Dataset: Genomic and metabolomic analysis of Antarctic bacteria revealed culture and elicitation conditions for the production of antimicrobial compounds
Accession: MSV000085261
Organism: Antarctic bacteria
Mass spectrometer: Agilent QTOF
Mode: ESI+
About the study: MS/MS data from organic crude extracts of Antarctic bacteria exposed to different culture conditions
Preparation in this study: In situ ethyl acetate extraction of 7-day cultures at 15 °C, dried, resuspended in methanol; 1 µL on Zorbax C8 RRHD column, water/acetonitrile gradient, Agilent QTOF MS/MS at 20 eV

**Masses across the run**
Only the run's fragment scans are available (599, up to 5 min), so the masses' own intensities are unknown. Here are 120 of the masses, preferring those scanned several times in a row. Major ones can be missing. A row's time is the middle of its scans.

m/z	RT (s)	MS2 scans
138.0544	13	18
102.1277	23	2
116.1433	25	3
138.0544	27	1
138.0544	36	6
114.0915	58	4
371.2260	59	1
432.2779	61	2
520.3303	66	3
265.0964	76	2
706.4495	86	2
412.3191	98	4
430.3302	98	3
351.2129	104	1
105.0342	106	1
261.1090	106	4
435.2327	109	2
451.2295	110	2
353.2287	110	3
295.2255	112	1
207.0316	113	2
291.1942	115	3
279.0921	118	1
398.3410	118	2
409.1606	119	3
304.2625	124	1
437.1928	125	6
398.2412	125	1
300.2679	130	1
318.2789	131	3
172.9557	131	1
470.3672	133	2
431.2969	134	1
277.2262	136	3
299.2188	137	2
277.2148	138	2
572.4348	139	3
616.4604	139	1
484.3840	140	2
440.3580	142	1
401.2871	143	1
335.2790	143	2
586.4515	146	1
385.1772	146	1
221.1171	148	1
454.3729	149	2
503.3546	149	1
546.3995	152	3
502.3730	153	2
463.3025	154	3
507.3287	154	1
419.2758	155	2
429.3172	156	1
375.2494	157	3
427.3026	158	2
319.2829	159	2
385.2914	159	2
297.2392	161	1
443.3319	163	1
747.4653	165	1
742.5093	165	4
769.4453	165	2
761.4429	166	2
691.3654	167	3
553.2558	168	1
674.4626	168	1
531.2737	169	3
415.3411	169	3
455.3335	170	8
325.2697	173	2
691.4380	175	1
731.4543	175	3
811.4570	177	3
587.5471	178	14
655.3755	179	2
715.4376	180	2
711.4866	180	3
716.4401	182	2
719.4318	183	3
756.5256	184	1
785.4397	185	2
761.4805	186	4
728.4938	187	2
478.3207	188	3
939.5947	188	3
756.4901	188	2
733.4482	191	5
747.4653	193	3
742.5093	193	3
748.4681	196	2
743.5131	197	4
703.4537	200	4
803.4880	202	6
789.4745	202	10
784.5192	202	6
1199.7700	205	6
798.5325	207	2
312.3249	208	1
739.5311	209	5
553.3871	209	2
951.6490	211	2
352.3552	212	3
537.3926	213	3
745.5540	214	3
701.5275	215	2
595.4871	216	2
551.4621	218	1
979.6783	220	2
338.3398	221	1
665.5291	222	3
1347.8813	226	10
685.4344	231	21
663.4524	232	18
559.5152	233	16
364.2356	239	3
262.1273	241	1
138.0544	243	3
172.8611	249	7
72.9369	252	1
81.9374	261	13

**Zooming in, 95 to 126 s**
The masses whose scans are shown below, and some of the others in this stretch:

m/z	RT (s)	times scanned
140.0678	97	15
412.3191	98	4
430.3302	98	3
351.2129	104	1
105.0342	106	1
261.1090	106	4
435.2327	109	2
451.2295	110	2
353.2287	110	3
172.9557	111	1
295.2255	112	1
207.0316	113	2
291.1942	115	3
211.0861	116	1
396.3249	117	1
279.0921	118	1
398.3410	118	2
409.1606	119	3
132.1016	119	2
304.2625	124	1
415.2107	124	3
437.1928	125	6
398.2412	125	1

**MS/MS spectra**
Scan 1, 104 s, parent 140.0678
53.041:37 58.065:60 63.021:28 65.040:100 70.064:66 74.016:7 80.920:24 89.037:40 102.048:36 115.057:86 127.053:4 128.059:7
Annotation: The ion is C5H11NNaO2+. Another ion of the same compound would help confirm this. Some main peaks are unassigned, so the spectrum may be mixed.

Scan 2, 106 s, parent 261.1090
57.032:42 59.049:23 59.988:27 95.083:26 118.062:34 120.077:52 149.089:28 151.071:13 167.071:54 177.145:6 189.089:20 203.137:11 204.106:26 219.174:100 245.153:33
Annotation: Fragments with one fitting formula: 59.049 C3H7O+, 57.032 C3H5O+. No formula scored well. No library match.

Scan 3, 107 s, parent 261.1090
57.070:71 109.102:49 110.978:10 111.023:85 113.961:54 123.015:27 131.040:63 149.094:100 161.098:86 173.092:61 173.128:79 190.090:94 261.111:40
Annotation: Fragments with one fitting formula: 109.102 C8H13+, 57.070 C4H9+. No formula scored well. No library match.

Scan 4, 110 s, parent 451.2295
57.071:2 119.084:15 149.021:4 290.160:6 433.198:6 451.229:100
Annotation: Ion C22H36NaO8+, likely [M+Na]+ of C22H36O8; structure open. Another ion of the same compound would help confirm this.
Peaks:
  57.071: C4H9+
  451.229: C22H36NaO8+ (precursor)

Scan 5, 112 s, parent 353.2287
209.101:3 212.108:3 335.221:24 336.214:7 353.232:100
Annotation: Tentative composition C18H34NaO5+. This scan alone may not settle the call.
Peaks:
  335.221: C18H32NaO4+ (loss of H2O)
  353.232: C18H34NaO5+ (precursor)

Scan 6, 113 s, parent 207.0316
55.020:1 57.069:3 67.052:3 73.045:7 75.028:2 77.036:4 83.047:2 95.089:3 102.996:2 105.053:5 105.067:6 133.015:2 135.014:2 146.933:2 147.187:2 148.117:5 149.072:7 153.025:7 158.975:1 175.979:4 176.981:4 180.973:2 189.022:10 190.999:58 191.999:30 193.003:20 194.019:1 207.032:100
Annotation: Mass differences fit H2O to 189.022. Fragments with one fitting formula: 105.053 C4H9O3+. No formula scored well. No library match.

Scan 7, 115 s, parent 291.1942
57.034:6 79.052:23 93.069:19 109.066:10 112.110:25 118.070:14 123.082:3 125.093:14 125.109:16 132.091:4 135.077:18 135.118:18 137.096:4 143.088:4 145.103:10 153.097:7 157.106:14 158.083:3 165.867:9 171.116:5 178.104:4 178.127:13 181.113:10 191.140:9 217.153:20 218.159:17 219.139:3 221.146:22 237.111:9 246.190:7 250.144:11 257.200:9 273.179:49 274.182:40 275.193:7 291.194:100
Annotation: Tentative composition C18H27O3+. This scan alone may not settle the call. Some main peaks are unassigned, so the spectrum may be mixed.

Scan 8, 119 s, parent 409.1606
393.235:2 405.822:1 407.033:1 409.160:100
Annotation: Tentative composition C22H26NaO6+. This scan alone may not settle the call.

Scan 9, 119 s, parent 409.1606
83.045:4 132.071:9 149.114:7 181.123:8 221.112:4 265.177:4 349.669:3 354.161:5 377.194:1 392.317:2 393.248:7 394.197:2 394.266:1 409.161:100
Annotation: Tentative composition C22H26NaO6+. This scan alone may not settle the call.

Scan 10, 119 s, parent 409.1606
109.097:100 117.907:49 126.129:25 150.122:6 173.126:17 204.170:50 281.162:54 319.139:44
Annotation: Tentative composition C22H26NaO6+. This scan alone may not settle the call. Some main peaks are unassigned, so the spectrum may be mixed.

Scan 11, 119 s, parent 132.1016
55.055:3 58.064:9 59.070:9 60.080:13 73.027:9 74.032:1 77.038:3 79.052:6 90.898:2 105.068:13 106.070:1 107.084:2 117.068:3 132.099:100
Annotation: Mass differences fit C3H9N to 73.027. Fragments with one fitting formula: 73.027 C3H5O2+, 60.080 C3H10N+, 58.064 C3H8N+, 55.055 C4H7+. No formula scored well. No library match.

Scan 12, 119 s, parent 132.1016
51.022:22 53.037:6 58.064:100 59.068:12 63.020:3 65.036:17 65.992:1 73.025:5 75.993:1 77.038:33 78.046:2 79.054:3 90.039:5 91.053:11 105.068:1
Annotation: Ion C6H14NO2+, likely [M+H]+ of C6H13NO2; structure open. This scan alone may not settle the call.
Peaks:
  51.022: C4H3+
  53.037: C4H5+
  58.064: C3H8N+ (loss of C3H6O2)

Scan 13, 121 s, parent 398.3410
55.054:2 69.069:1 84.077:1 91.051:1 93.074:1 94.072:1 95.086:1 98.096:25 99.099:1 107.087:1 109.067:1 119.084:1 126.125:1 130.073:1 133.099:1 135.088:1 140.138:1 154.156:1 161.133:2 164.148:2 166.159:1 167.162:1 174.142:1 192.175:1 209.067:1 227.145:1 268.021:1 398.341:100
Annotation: [M+H]+ of C27H43NO; a weak lead is Solanidine, CC1CCC2C(C)C3C(CC4C5CC=C6CC(O)CCC6(C)C5CCC43C)N2C1 or something close to it. Likely class: Steroids and steroid derivatives.
Peaks:
  55.054: C4H7+
  95.086: C7H11+
  98.096: C6H12N+
  161.133: C12H17+
  166.159: C11H20N+
  398.341: C27H44NO+ (precursor)
Ranked candidates for C27H43NO [M+H]+:
  Solanidine, CC1CCC2C(C)C3C(CC4C5CC=C6CC(O)CCC6(C)C5CCC43C)N2C1, p=0.35
  CC1CCC2C(C)C3C(CC4C5CCC6=CC(O)CCC6(C)C5CCC43C)N2C1, p=0.17
  5alpha-Solanidan-3-on, CC1CCC2C(C)C3C(CC4C5CCC6CC(=O)CCC6(C)C5CCC43C)N2C1, p=0.06
  something else, p=0.42

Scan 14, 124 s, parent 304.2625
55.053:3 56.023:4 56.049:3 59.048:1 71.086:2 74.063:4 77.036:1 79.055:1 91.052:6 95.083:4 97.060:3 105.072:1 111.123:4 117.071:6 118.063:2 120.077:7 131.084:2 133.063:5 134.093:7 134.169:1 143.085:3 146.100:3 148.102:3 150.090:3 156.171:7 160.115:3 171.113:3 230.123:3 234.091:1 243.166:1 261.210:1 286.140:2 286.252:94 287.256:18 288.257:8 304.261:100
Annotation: Ion C20H34NO+, likely [M+H]+ of C20H33NO; structure open. This scan alone may not settle the call.
Peaks:
  117.071: C9H9+
  133.063: C9H9O+
  286.252: C20H32N+ (loss of H2O)
  304.261: C20H34NO+ (precursor)

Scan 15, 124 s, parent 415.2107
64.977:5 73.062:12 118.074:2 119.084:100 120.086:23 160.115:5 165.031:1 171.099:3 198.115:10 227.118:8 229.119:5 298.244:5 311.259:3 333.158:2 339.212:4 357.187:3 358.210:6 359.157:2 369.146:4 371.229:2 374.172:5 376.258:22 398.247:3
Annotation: Tentative composition C24H31O6+. This scan alone may not settle the call.
Peaks:
  119.084: C9H11+
Ranked candidates:
  Schizandrin, COc1cc2c(c(OC)c1OC)-c1c(cc(OC)c(OC)c1OC)CC(C)(O)C(C)C2 as [M+H-H2O]+, p=0.05
  Dimethyldibenzylidene sorbitol, Cc1ccc(C2OC3COC(c4ccc(C)c(C)c4)OC3C(C(O)CO)O2)cc1C as [M+H]+, p=0.03
  CCc1ccc(C2OC3COC(c4ccc(CC)cc4)OC3C(C(O)CO)O2)cc1 as [M+H]+, p=0.03
  something else, p=0.89

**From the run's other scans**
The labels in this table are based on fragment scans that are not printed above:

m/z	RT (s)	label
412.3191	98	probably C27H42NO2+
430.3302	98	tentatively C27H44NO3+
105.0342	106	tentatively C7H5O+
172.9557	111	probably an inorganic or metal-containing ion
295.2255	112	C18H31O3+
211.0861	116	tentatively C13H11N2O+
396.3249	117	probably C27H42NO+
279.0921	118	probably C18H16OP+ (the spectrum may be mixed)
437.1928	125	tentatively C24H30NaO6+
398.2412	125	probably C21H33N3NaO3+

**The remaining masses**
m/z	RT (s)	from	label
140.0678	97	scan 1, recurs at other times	probably C5H11NNaO2+ (the spectrum may be mixed) (perhaps background, or a peak's tail)
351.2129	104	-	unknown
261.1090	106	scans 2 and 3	unknown
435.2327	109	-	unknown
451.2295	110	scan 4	probably C22H36O8 [M+Na]+
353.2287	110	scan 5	tentatively C18H34NaO5+
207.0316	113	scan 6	unknown
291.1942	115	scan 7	tentatively C18H27O3+ (the spectrum may be mixed)
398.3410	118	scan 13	tentatively Solanidine or an isomer, C27H43NO [M+H]+
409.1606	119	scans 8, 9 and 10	tentatively C22H26NaO6+
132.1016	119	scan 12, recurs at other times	probably C6H13NO2 [M+H]+ (perhaps background, or a peak's tail)
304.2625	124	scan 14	probably C20H33NO [M+H]+
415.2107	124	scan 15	tentatively C24H31O6+